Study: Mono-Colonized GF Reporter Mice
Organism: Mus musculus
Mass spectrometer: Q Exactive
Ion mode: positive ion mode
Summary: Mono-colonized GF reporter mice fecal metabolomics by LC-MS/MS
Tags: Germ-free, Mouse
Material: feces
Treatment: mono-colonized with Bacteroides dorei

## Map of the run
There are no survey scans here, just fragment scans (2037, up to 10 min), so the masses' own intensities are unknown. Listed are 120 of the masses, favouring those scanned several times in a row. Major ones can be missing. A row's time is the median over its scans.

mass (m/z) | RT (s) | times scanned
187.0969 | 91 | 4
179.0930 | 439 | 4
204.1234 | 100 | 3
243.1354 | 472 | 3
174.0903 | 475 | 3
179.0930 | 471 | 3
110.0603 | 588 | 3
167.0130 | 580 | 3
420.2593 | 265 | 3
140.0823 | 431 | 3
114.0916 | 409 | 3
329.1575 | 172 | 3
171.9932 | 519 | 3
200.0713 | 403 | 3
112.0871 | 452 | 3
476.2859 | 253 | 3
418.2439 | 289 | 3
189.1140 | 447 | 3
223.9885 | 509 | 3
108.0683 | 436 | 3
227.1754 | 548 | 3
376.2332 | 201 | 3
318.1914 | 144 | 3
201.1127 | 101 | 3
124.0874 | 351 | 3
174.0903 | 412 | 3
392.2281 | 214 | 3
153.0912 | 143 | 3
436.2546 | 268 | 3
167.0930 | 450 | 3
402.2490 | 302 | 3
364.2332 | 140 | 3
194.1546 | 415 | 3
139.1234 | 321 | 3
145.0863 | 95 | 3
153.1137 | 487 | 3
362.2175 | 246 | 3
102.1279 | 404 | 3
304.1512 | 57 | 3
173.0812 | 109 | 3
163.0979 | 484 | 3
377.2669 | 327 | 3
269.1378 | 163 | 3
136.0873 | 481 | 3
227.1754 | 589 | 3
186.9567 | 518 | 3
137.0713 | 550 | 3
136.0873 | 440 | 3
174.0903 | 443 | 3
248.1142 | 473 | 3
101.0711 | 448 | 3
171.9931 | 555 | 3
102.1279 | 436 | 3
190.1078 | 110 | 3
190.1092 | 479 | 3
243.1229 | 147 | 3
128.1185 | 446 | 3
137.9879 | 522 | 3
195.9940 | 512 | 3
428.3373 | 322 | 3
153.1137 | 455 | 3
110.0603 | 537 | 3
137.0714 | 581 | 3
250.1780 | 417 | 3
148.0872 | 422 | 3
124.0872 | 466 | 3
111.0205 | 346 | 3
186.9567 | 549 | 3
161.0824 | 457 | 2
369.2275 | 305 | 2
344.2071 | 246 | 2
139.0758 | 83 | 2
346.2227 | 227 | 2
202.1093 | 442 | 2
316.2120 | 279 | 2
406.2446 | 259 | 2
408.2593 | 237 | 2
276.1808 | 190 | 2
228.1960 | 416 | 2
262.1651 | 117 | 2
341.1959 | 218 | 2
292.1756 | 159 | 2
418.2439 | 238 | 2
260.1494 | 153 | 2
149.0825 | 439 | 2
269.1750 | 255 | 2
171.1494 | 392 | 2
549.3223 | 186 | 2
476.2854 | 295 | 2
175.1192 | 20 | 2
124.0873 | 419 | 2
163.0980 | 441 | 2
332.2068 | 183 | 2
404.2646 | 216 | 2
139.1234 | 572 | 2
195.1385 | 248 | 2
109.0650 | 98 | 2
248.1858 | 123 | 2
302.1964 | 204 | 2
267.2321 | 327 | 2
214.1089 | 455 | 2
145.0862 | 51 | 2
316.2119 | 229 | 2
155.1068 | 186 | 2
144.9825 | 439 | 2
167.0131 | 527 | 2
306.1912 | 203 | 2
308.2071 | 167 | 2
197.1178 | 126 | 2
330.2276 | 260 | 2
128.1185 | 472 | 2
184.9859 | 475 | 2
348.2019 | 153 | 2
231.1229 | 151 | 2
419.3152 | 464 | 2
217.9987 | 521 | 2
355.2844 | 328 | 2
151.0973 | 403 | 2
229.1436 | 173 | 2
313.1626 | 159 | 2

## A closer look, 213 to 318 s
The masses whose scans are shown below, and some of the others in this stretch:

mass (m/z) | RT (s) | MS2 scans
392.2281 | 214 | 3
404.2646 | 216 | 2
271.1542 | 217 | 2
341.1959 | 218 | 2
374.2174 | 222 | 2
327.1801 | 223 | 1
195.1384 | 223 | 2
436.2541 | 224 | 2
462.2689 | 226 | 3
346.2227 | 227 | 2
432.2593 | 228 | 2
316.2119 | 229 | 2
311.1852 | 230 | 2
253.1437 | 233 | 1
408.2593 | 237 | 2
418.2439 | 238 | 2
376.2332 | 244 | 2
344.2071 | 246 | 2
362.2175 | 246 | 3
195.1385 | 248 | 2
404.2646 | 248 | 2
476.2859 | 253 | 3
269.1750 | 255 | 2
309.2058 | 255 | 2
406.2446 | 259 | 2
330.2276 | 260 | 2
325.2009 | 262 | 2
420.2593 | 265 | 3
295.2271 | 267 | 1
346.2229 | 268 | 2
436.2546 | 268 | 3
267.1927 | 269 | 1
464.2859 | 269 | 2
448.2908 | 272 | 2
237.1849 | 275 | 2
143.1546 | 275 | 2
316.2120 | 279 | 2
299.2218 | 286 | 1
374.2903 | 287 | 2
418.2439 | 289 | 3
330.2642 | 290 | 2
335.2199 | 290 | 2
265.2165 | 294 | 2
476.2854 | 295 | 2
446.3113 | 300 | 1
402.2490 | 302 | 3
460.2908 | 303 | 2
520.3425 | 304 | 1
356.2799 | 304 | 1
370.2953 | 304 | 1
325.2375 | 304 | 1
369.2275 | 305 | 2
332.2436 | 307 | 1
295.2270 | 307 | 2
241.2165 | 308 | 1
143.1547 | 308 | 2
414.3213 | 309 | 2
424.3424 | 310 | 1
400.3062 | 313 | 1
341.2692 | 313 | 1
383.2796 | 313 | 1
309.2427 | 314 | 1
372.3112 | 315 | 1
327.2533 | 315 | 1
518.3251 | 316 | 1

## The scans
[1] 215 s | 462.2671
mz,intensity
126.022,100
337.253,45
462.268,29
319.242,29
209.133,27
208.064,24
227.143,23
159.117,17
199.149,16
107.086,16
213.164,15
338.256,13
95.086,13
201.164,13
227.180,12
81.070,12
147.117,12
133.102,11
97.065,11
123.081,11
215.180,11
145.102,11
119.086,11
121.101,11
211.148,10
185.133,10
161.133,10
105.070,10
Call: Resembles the [M+H-2H2O]+ spectrum of taurohyocholic acid (CC(CCC(=O)NCCS(=O)(=O)O)C1CCC2C3C(O)C(O)C4CC(O)CCC4(C)C3CCC12C, m/z 480.2778); the precursor differs by -H2O. Ion formula C26H40NO4S+. The scaffold is a hypothesis.
Peak formulas, by exact mass:
m/z 81.070 C6H9+
m/z 95.086 C7H11+
m/z 105.070 C8H9+
m/z 107.086 C8H11+
m/z 119.086 C9H11+
m/z 126.022 C2H8NO3S+
m/z 133.102 C10H13+
m/z 145.102 C11H13+
m/z 147.117 C11H15+
m/z 159.117 C12H15+
m/z 161.133 C12H17+
m/z 185.133 C14H17+
m/z 199.149 C15H19+
m/z 201.164 C15H21+
m/z 208.064 C7H14NO4S+
m/z 209.133 C16H17+
m/z 213.164 C16H21+
m/z 215.180 C16H23+
m/z 227.143 C16H19O+
m/z 227.180 C17H23+
m/z 319.242 C24H31+
m/z 337.253 C24H33O+
m/z 462.268 precursor

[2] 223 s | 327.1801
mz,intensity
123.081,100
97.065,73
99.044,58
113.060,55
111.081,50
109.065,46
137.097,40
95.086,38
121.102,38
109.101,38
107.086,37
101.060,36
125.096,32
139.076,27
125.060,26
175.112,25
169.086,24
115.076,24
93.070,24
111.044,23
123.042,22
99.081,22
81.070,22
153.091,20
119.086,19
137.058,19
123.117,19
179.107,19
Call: The ion is C17H27O6+. Confidence 0.98.
Peak formulas, by exact mass:
m/z 81.070 C6H9+
m/z 93.070 C7H9+
m/z 95.086 C7H11+
m/z 97.065 C6H9O+
m/z 99.044 C5H7O2+
m/z 99.081 C6H11O+
m/z 101.060 C5H9O2+
m/z 107.086 C8H11+
m/z 109.065 C7H9O+
m/z 109.101 C8H13+
m/z 111.044 C6H7O2+
m/z 111.081 C7H11O+
m/z 113.060 C6H9O2+
m/z 115.076 C6H11O2+
m/z 119.086 C9H11+
m/z 123.117 C9H15+
m/z 125.060 C7H9O2+
m/z 125.096 C8H13O+
m/z 139.076 C8H11O2+
m/z 153.091 C9H13O2+
m/z 169.086 C9H13O3+
m/z 175.112 C12H15O+
m/z 179.107 C11H15O2+

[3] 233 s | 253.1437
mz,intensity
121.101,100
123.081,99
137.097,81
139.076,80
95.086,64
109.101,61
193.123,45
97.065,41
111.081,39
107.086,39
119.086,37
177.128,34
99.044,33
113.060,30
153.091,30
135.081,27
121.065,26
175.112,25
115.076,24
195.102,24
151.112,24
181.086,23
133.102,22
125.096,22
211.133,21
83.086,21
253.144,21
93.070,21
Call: The ion is C14H21O4+. This scan alone may not settle the call. Confidence 0.96.
Peak formulas, by exact mass:
m/z 83.086 C6H11+
m/z 93.070 C7H9+
m/z 95.086 C7H11+
m/z 97.065 C6H9O+
m/z 99.044 C5H7O2+
m/z 107.086 C8H11+
m/z 109.101 C8H13+
m/z 111.081 C7H11O+
m/z 113.060 C6H9O2+
m/z 115.076 C6H11O2+
m/z 119.086 C9H11+
m/z 121.065 C8H9O+
m/z 125.096 C8H13O+
m/z 133.102 C10H13+
m/z 135.081 C9H11O+
m/z 139.076 C8H11O2+
m/z 151.112 C10H15O+
m/z 153.091 C9H13O2+
m/z 175.112 C12H15O+ (C2H6O3 lost)
m/z 177.128 C12H17O+ (C2H4O3 lost)
m/z 181.086 C10H13O3+ (C4H8O lost)
m/z 193.123 C12H17O2+ (C2H4O2 lost)
m/z 195.102 C11H15O3+ (C3H6O lost)
m/z 211.133 C12H19O3+ (C2H2O lost)
m/z 253.144 precursor

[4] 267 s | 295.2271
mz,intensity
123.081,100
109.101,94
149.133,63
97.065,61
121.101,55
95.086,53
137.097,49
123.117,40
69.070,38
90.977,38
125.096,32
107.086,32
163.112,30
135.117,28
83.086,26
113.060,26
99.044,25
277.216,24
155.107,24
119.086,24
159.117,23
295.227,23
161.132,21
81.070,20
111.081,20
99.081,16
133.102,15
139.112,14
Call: Level 3: related to the [M+H]+ ion of Walleminone, C=C1CC(O)C(O)C(C)C(=O)CC2C1CC2(C)C, with +C3H6 (+42.0470 Da). So [M+H]+ of C18H30O3. The formula is firmer than the structure.
Peak formulas, by exact mass:
m/z 69.070 C5H9+
m/z 81.070 C6H9+
m/z 83.086 C6H11+
m/z 95.086 C7H11+
m/z 97.065 C6H9O+
m/z 99.044 C5H7O2+
m/z 107.086 C8H11+
m/z 109.101 C8H13+
m/z 111.081 C7H11O+
m/z 119.086 C9H11+
m/z 123.117 C9H15+
m/z 125.096 C8H13O+
m/z 133.102 C10H13+
m/z 135.117 C10H15+
m/z 139.112 C9H15O+
m/z 149.133 C11H17+
m/z 155.107 C9H15O2+
m/z 161.132 C12H17+
m/z 163.112 C11H15O+
m/z 277.216 C18H29O2+ (H2O lost)
m/z 295.227 precursor

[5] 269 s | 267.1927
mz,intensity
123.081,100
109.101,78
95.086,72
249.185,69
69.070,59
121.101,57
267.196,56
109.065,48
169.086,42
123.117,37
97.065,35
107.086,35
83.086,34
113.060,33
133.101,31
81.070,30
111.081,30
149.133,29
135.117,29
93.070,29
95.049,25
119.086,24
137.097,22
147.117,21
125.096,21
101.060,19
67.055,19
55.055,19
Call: Formula candidates: C14H28NaO3+, score 0.09. Small ions: 83.086 C6H11+, 69.070 C5H9+, 67.055 C5H7+, 55.055 C4H7+.

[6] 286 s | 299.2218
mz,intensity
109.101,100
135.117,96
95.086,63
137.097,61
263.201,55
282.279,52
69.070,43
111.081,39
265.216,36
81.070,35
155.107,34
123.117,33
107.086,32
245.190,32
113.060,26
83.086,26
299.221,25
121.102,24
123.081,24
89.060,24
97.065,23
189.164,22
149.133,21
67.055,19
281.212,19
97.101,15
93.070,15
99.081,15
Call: The ion is C17H31O4+. Confidence 1.00.
Peak formulas, by exact mass:
m/z 67.055 C5H7+
m/z 69.070 C5H9+
m/z 81.070 C6H9+
m/z 83.086 C6H11+
m/z 93.070 C7H9+
m/z 95.086 C7H11+
m/z 97.065 C6H9O+
m/z 97.101 C7H13+
m/z 99.081 C6H11O+
m/z 107.086 C8H11+
m/z 109.101 C8H13+
m/z 111.081 C7H11O+
m/z 113.060 C6H9O2+
m/z 123.117 C9H15+
m/z 135.117 C10H15+
m/z 149.133 C11H17+
m/z 155.107 C9H15O2+
m/z 189.164 C14H21+
m/z 245.190 C17H25O+ (3 H2O lost)
m/z 263.201 C17H27O2+ (2 H2O lost)
m/z 281.212 C17H29O3+ (H2O lost)
m/z 299.221 precursor

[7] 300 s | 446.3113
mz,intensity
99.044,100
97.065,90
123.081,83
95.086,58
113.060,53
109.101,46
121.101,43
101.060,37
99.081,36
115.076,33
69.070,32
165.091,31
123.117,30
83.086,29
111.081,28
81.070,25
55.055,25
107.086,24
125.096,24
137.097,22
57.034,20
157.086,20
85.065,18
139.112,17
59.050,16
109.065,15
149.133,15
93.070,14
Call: Likely formula C23H40O7 ([M+NH4]+, ion C23H44NO7+). Confidence 0.85.
Peak formulas, by exact mass:
m/z 55.055 C4H7+
m/z 57.034 C3H5O+
m/z 59.050 C3H7O+
m/z 69.070 C5H9+
m/z 81.070 C6H9+
m/z 83.086 C6H11+
m/z 85.065 C5H9O+
m/z 93.070 C7H9+
m/z 95.086 C7H11+
m/z 97.065 C6H9O+
m/z 99.044 C5H7O2+
m/z 99.081 C6H11O+
m/z 101.060 C5H9O2+
m/z 107.086 C8H11+
m/z 109.065 C7H9O+
m/z 109.101 C8H13+
m/z 111.081 C7H11O+
m/z 113.060 C6H9O2+
m/z 115.076 C6H11O2+
m/z 123.117 C9H15+
m/z 125.096 C8H13O+
m/z 139.112 C9H15O+
m/z 149.133 C11H17+
m/z 157.086 C8H13O3+
m/z 165.091 C10H13O2+

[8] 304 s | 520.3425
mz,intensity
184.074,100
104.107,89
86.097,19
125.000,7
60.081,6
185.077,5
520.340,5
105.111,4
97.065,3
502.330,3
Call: Fragments are those of a lysophosphatidylcholine. Mass fits LPC 18:2, C26H50NO7P, as [M+H]+.
Peak formulas, by exact mass:
m/z 60.081 C3H10N+
m/z 86.097 C5H12N+
m/z 104.107 C5H14NO+
m/z 125.000 C2H6O4P+
m/z 184.074 C5H15NO4P+
m/z 520.340 precursor

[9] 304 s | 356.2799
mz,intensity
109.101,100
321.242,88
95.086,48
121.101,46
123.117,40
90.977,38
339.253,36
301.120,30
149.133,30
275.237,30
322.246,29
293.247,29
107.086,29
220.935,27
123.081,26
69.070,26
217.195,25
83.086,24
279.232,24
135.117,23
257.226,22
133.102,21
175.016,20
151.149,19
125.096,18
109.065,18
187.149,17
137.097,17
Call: Likely formula C20H34O4 ([M+NH4]+, ion C20H38NO4+). Confidence 0.99.
Peak formulas, by exact mass:
m/z 69.070 C5H9+
m/z 83.086 C6H11+
m/z 95.086 C7H11+
m/z 107.086 C8H11+
m/z 109.065 C7H9O+
m/z 109.101 C8H13+
m/z 123.117 C9H15+
m/z 125.096 C8H13O+
m/z 133.102 C10H13+
m/z 135.117 C10H15+
m/z 149.133 C11H17+
m/z 151.149 C11H19+
m/z 187.149 C14H19+
m/z 257.226 C19H29+
m/z 275.237 C19H31O+
m/z 279.232 C18H31O2+ (C2H7NO2 lost)
m/z 293.247 C19H33O2+ (CH5NO2 lost)
m/z 321.242 C20H33O3+ (H2O + NH3 lost)
m/z 339.253 C20H35O4+ (NH3 lost)

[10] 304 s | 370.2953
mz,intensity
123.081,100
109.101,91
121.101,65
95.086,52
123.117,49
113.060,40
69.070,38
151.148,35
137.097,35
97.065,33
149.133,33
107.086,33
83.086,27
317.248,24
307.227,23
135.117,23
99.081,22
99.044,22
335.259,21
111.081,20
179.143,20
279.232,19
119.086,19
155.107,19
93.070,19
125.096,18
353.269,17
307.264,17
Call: The ion is C21H40NO4+. Confidence 1.00.
Peak formulas, by exact mass:
m/z 69.070 C5H9+
m/z 83.086 C6H11+
m/z 93.070 C7H9+
m/z 95.086 C7H11+
m/z 97.065 C6H9O+
m/z 99.044 C5H7O2+
m/z 99.081 C6H11O+
m/z 107.086 C8H11+
m/z 109.101 C8H13+
m/z 111.081 C7H11O+
m/z 113.060 C6H9O2+
m/z 119.086 C9H11+
m/z 123.117 C9H15+
m/z 125.096 C8H13O+
m/z 135.117 C10H15+
m/z 149.133 C11H17+
m/z 151.148 C11H19+
m/z 155.107 C9H15O2+
m/z 179.143 C12H19O+
m/z 279.232 C18H31O2+ (C3H9NO2 lost)
m/z 307.227 C19H31O3+
m/z 307.264 C20H35O2+ (CH5NO2 lost)
m/z 317.248 C21H33O2+ (2 H2O + NH3 lost)
m/z 335.259 C21H35O3+ (H2O + NH3 lost)
m/z 353.269 C21H37O4+ (NH3 lost)

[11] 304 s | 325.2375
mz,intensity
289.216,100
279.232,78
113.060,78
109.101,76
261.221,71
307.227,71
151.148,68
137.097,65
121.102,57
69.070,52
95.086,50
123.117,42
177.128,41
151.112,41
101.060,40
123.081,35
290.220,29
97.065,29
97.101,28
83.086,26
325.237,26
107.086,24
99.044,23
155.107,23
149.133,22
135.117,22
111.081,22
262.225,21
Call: The ion is C19H33O4+. Confidence 0.98.
Peak formulas, by exact mass:
m/z 69.070 C5H9+
m/z 83.086 C6H11+
m/z 95.086 C7H11+
m/z 97.065 C6H9O+
m/z 97.101 C7H13+
m/z 99.044 C5H7O2+
m/z 101.060 C5H9O2+
m/z 107.086 C8H11+
m/z 109.101 C8H13+
m/z 111.081 C7H11O+
m/z 113.060 C6H9O2+
m/z 123.117 C9H15+
m/z 135.117 C10H15+
m/z 149.133 C11H17+
m/z 151.112 C10H15O+
m/z 151.148 C11H19+
m/z 155.107 C9H15O2+
m/z 177.128 C12H17O+
m/z 261.221 C18H29O+ (CH2O2 + H2O lost)
m/z 279.232 C18H31O2+ (CH2O2 lost)
m/z 289.216 C19H29O2+ (2 H2O lost)
m/z 307.227 C19H31O3+ (H2O lost)
m/z 325.237 precursor

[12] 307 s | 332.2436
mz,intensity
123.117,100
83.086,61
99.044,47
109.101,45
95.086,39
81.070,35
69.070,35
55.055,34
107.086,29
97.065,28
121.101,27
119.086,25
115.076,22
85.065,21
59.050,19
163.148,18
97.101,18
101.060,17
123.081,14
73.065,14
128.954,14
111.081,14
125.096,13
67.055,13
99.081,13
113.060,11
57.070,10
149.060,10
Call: Likely formula C17H30O5 ([M+NH4]+, ion C17H34NO5+). Confidence 0.92.
Peak formulas, by exact mass:
m/z 55.055 C4H7+
m/z 57.070 C4H9+
m/z 59.050 C3H7O+
m/z 67.055 C5H7+
m/z 69.070 C5H9+
m/z 73.065 C4H9O+
m/z 81.070 C6H9+
m/z 83.086 C6H11+
m/z 85.065 C5H9O+
m/z 95.086 C7H11+
m/z 97.065 C6H9O+
m/z 97.101 C7H13+
m/z 99.044 C5H7O2+
m/z 99.081 C6H11O+
m/z 101.060 C5H9O2+
m/z 107.086 C8H11+
m/z 109.101 C8H13+
m/z 111.081 C7H11O+
m/z 113.060 C6H9O2+
m/z 115.076 C6H11O2+
m/z 119.086 C9H11+
m/z 123.117 C9H15+
m/z 125.096 C8H13O+
m/z 149.060 C9H9O2+
m/z 163.148 C12H19+

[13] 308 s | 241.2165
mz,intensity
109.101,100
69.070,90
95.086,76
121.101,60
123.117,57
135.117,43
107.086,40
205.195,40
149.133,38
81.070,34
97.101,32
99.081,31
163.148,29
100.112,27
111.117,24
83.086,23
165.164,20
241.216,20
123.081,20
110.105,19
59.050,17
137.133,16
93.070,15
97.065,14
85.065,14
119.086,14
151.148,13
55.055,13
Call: The ion is C15H29O2+. Confidence 0.99.
Peak formulas, by exact mass:
m/z 55.055 C4H7+
m/z 59.050 C3H7O+
m/z 69.070 C5H9+
m/z 81.070 C6H9+
m/z 83.086 C6H11+
m/z 85.065 C5H9O+
m/z 93.070 C7H9+
m/z 95.086 C7H11+
m/z 97.065 C6H9O+
m/z 97.101 C7H13+
m/z 99.081 C6H11O+
m/z 107.086 C8H11+
m/z 109.101 C8H13+
m/z 111.117 C8H15+
m/z 119.086 C9H11+
m/z 123.117 C9H15+
m/z 137.133 C10H17+
m/z 151.148 C11H19+ (C4H10O2 lost)
m/z 163.148 C12H19+
m/z 165.164 C12H21+ (C3H8O2 lost)
m/z 205.195 C15H25+ (2 H2O lost)
m/z 241.216 precursor

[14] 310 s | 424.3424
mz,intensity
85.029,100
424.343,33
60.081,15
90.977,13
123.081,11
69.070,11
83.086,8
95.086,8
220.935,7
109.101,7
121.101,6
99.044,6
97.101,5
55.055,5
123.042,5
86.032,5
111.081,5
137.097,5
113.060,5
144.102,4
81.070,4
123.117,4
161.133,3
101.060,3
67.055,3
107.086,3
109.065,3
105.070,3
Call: The ion is C25H46NO4+. Confidence 0.99. Class: Fatty Acyls.
Peak formulas, by exact mass:
m/z 55.055 C4H7+
m/z 60.081 C3H10N+
m/z 69.070 C5H9+
m/z 81.070 C6H9+
m/z 83.086 C6H11+
m/z 85.029 C4H5O2+
m/z 95.086 C7H11+
m/z 97.101 C7H13+
m/z 99.044 C5H7O2+
m/z 109.101 C8H13+
m/z 111.081 C7H11O+
m/z 113.060 C6H9O2+
m/z 144.102 C7H14NO2+
m/z 424.343 precursor

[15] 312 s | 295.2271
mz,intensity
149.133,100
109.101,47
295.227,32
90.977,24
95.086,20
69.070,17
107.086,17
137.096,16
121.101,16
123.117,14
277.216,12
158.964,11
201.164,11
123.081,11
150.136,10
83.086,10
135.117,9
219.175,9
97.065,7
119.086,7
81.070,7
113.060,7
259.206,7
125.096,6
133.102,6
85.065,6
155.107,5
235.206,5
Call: The ion is C18H31O3+. Confidence 0.99.
Peak formulas, by exact mass:
m/z 69.070 C5H9+
m/z 81.070 C6H9+
m/z 83.086 C6H11+
m/z 85.065 C5H9O+
m/z 95.086 C7H11+
m/z 97.065 C6H9O+
m/z 107.086 C8H11+
m/z 109.101 C8H13+
m/z 113.060 C6H9O2+
m/z 119.086 C9H11+
m/z 123.117 C9H15+
m/z 125.096 C8H13O+
m/z 133.102 C10H13+
m/z 135.117 C10H15+
m/z 149.133 C11H17+
m/z 155.107 C9H15O2+
m/z 201.164 C15H21+
m/z 219.175 C15H23O+ (C3H8O2 lost)
m/z 235.206 C16H27O+ (C2H4O2 lost)
m/z 259.206 C18H27O+ (2 H2O lost)
m/z 277.216 C18H29O2+ (H2O lost)
m/z 295.227 precursor

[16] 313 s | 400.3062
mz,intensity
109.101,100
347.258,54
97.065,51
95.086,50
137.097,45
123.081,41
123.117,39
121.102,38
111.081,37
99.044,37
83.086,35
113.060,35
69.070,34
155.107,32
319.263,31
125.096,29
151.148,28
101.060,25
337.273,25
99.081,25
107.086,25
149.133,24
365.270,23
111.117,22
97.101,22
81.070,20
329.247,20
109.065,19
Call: The ion is C22H42NO5+. Confidence 1.00.
Peak formulas, by exact mass:
m/z 69.070 C5H9+
m/z 81.070 C6H9+
m/z 83.086 C6H11+
m/z 95.086 C7H11+
m/z 97.065 C6H9O+
m/z 97.101 C7H13+
m/z 99.044 C5H7O2+
m/z 99.081 C6H11O+
m/z 101.060 C5H9O2+
m/z 107.086 C8H11+
m/z 109.065 C7H9O+
m/z 109.101 C8H13+
m/z 111.081 C7H11O+
m/z 111.117 C8H15+
m/z 113.060 C6H9O2+
m/z 123.117 C9H15+
m/z 125.096 C8H13O+
m/z 149.133 C11H17+
m/z 151.148 C11H19+
m/z 155.107 C9H15O2+
m/z 319.263 C21H35O2+
m/z 329.247 C22H33O2+
m/z 337.273 C21H37O3+ (CH5NO2 lost)
m/z 347.258 C22H35O3+ (2 H2O + NH3 lost)
m/z 365.270 C22H37O4+ (H2O + NH3 lost)

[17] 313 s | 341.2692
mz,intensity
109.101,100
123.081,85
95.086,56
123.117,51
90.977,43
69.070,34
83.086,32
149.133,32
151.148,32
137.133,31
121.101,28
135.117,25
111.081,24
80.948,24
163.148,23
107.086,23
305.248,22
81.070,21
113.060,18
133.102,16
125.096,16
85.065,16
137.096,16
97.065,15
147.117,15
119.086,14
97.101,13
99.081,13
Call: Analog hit: FA 18:1;O2 | [M+H-H2O]+ | delta +44.0262 | +C2H4O. Ion formula C20H37O4+. Treat the relationship as a lead only.
Peak formulas, by exact mass:
m/z 69.070 C5H9+
m/z 81.070 C6H9+
m/z 83.086 C6H11+
m/z 85.065 C5H9O+
m/z 95.086 C7H11+
m/z 97.065 C6H9O+
m/z 97.101 C7H13+
m/z 99.081 C6H11O+
m/z 107.086 C8H11+
m/z 109.101 C8H13+
m/z 111.081 C7H11O+
m/z 113.060 C6H9O2+
m/z 119.086 C9H11+
m/z 123.117 C9H15+
m/z 125.096 C8H13O+
m/z 133.102 C10H13+
m/z 135.117 C10H15+
m/z 137.133 C10H17+
m/z 147.117 C11H15+
m/z 149.133 C11H17+
m/z 151.148 C11H19+
m/z 163.148 C12H19+
m/z 305.248 C20H33O2+ (2 H2O lost)

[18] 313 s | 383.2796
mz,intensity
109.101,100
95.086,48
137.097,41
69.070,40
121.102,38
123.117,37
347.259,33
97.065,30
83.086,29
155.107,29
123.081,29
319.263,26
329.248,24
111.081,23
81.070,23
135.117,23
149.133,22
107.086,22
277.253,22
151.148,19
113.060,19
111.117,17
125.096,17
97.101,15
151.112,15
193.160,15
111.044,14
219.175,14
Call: The ion is C22H39O5+. Confidence 1.00.
Peak formulas, by exact mass:
m/z 69.070 C5H9+
m/z 81.070 C6H9+
m/z 83.086 C6H11+
m/z 95.086 C7H11+
m/z 97.065 C6H9O+
m/z 97.101 C7H13+
m/z 107.086 C8H11+
m/z 109.101 C8H13+
m/z 111.044 C6H7O2+
m/z 111.081 C7H11O+
m/z 111.117 C8H15+
m/z 113.060 C6H9O2+
m/z 123.117 C9H15+
m/z 125.096 C8H13O+
m/z 135.117 C10H15+
m/z 149.133 C11H17+
m/z 151.112 C10H15O+
m/z 151.148 C11H19+
m/z 155.107 C9H15O2+
m/z 193.160 C13H21O+
m/z 219.175 C15H23O+
m/z 277.253 C19H33O+
m/z 319.263 C21H35O2+ (CH2O2 + H2O lost)
m/z 329.248 C22H33O2+ (3 H2O lost)
m/z 347.259 C22H35O3+ (2 H2O lost)

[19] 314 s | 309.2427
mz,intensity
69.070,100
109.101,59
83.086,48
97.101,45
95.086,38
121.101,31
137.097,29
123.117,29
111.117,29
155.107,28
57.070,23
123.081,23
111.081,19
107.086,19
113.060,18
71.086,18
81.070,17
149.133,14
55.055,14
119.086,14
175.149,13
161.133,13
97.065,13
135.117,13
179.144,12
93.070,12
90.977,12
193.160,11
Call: The ion is C19H33O3+. Confidence 1.00.
Peak formulas, by exact mass:
m/z 55.055 C4H7+
m/z 57.070 C4H9+
m/z 69.070 C5H9+
m/z 71.086 C5H11+
m/z 81.070 C6H9+
m/z 83.086 C6H11+
m/z 93.070 C7H9+
m/z 95.086 C7H11+
m/z 97.065 C6H9O+
m/z 97.101 C7H13+
m/z 107.086 C8H11+
m/z 109.101 C8H13+
m/z 111.081 C7H11O+
m/z 111.117 C8H15+
m/z 113.060 C6H9O2+
m/z 119.086 C9H11+
m/z 123.117 C9H15+
m/z 135.117 C10H15+
m/z 149.133 C11H17+
m/z 155.107 C9H15O2+
m/z 161.133 C12H17+
m/z 175.149 C13H19+
m/z 179.144 C12H19O+
m/z 193.160 C13H21O+

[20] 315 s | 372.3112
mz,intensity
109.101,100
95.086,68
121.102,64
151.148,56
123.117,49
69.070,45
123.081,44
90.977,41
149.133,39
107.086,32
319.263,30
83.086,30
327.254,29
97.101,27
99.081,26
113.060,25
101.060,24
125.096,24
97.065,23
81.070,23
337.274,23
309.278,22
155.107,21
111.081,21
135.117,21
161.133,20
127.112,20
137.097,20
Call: Likely formula C21H38O4 ([M+NH4]+, ion C21H42NO4+). Confidence 0.97.
Peak formulas, by exact mass:
m/z 69.070 C5H9+
m/z 81.070 C6H9+
m/z 83.086 C6H11+
m/z 95.086 C7H11+
m/z 97.065 C6H9O+
m/z 97.101 C7H13+
m/z 99.081 C6H11O+
m/z 101.060 C5H9O2+
m/z 107.086 C8H11+
m/z 109.101 C8H13+
m/z 111.081 C7H11O+
m/z 113.060 C6H9O2+
m/z 123.117 C9H15+
m/z 125.096 C8H13O+
m/z 127.112 C8H15O+
m/z 135.117 C10H15+
m/z 149.133 C11H17+
m/z 151.148 C11H19+
m/z 155.107 C9H15O2+
m/z 161.133 C12H17+
m/z 309.278 C20H37O2+ (CH5NO2 lost)
m/z 319.263 C21H35O2+ (2 H2O + NH3 lost)
m/z 327.254 C19H35O4+ (C2H7N lost)
m/z 337.274 C21H37O3+ (H2O + NH3 lost)

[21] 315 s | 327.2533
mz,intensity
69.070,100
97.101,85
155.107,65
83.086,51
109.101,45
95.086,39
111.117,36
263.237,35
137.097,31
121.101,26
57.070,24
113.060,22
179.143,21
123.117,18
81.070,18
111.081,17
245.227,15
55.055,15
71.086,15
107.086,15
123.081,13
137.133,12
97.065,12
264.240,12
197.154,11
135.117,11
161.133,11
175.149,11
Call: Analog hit: FA 18:2 | [M+H]+ | delta +46.0055 | +CH2O2. That gives C19H34O4 ([M+H]+). The scaffold is a hypothesis.
Peak formulas, by exact mass:
m/z 57.070 C4H9+
m/z 69.070 C5H9+
m/z 71.086 C5H11+
m/z 81.070 C6H9+
m/z 83.086 C6H11+
m/z 95.086 C7H11+
m/z 97.065 C6H9O+
m/z 97.101 C7H13+
m/z 107.086 C8H11+
m/z 109.101 C8H13+
m/z 111.081 C7H11O+
m/z 111.117 C8H15+
m/z 113.060 C6H9O2+
m/z 123.117 C9H15+
m/z 135.117 C10H15+
m/z 137.133 C10H17+
m/z 155.107 C9H15O2+
m/z 161.133 C12H17+
m/z 175.149 C13H19+
m/z 179.143 C12H19O+
m/z 197.154 C12H21O2+
m/z 245.227 C18H29+
m/z 263.237 C18H31O+ (CH2O2 + H2O lost)

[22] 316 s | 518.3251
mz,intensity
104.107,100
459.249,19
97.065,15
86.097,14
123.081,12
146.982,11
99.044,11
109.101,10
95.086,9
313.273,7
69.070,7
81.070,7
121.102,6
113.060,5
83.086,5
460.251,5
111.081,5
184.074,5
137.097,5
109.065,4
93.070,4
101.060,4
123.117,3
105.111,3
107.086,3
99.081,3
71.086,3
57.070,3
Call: [M+Na]+ of C24H50NO7P. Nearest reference: LPC 16:0; the fit is partial. Belongs to lysophosphatidylcholine.
Peak formulas, by exact mass:
m/z 57.070 C4H9+
m/z 69.070 C5H9+
m/z 71.086 C5H11+
m/z 81.070 C6H9+
m/z 83.086 C6H11+
m/z 86.097 C5H12N+
m/z 93.070 C7H9+
m/z 95.086 C7H11+
m/z 104.107 C5H14NO+
m/z 107.086 C8H11+
m/z 109.101 C8H13+
m/z 123.117 C9H15+
m/z 146.982 C2H5NaO4P+
m/z 313.273 C19H37O3+
m/z 459.249 C21H41NaO7P+ (C3H9N lost)

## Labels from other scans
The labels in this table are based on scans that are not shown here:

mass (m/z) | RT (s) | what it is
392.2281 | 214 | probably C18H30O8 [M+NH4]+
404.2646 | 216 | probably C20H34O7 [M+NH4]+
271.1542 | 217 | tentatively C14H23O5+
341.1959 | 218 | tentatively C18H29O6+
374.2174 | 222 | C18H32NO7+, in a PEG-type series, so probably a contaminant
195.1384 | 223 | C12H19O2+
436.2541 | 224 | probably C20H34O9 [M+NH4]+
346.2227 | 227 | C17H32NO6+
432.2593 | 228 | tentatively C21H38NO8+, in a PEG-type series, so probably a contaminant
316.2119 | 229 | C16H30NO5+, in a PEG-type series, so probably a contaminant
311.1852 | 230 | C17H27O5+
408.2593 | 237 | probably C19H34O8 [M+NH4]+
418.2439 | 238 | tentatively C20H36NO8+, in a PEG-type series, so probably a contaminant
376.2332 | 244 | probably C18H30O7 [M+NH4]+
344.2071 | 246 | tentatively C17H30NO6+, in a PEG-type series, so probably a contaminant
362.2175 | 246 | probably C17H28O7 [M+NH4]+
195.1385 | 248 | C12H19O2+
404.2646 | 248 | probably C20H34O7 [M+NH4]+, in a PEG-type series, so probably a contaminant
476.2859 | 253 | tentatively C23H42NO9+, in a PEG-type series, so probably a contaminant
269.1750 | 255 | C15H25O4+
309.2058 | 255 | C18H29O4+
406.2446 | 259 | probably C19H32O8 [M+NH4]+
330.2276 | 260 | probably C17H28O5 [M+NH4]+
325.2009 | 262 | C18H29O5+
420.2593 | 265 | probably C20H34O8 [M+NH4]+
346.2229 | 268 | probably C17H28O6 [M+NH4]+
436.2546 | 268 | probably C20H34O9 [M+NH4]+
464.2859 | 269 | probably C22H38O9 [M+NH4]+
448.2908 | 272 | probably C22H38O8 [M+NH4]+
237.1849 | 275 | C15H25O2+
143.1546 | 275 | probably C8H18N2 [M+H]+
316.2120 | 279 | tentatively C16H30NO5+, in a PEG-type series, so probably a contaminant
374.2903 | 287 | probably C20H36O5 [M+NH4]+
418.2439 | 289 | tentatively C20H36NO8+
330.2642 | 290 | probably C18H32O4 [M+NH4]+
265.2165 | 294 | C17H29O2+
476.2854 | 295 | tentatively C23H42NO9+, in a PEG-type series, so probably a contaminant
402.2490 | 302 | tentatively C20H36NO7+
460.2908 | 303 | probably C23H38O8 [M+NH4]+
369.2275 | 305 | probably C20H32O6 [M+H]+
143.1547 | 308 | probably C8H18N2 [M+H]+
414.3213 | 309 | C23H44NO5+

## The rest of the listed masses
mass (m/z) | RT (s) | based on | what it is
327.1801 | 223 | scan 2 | C17H27O6+
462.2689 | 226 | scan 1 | C26H40NO4S+
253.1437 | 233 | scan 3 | probably C14H21O4+
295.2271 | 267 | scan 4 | probably C18H30O3 [M+H]+
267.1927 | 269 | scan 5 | unknown
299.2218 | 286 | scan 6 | C17H31O4+
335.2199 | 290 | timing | probably [M+Na]+ of the molecule that gives 330.2642 (C18H32O4)
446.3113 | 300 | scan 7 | probably C23H40O7 [M+NH4]+
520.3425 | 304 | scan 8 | LPC 18:2, C26H50NO7P [M+H]+
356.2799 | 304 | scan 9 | probably C20H34O4 [M+NH4]+
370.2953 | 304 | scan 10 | C21H40NO4+
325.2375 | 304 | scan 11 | C19H33O4+
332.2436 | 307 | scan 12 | probably C17H30O5 [M+NH4]+
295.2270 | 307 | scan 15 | C18H31O3+
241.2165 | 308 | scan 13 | C15H29O2+
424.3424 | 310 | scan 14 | C25H46NO4+
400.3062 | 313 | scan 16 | C22H42NO5+
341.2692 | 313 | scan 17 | C20H37O4+
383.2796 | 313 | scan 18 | C22H39O5+
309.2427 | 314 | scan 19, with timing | probably [M+H-H2O]+ of the molecule that gives 327.2533 (C19H34O4)
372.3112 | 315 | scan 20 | probably C21H38O4 [M+NH4]+
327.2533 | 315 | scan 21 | probably C19H34O4 [M+H]+
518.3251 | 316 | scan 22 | tentatively LPC 16:0 or an isomer, C24H50NO7P [M+Na]+

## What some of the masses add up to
- At 290 s, 2 masses probably come from one molecule, C18H32O4: 330.2642 [M+NH4]+ and 335.2199 [M+Na]+.
- At 315 s, 2 masses probably come from one molecule, C19H34O4: 327.2533 [M+H]+ and 309.2427 [M+H-H2O]+.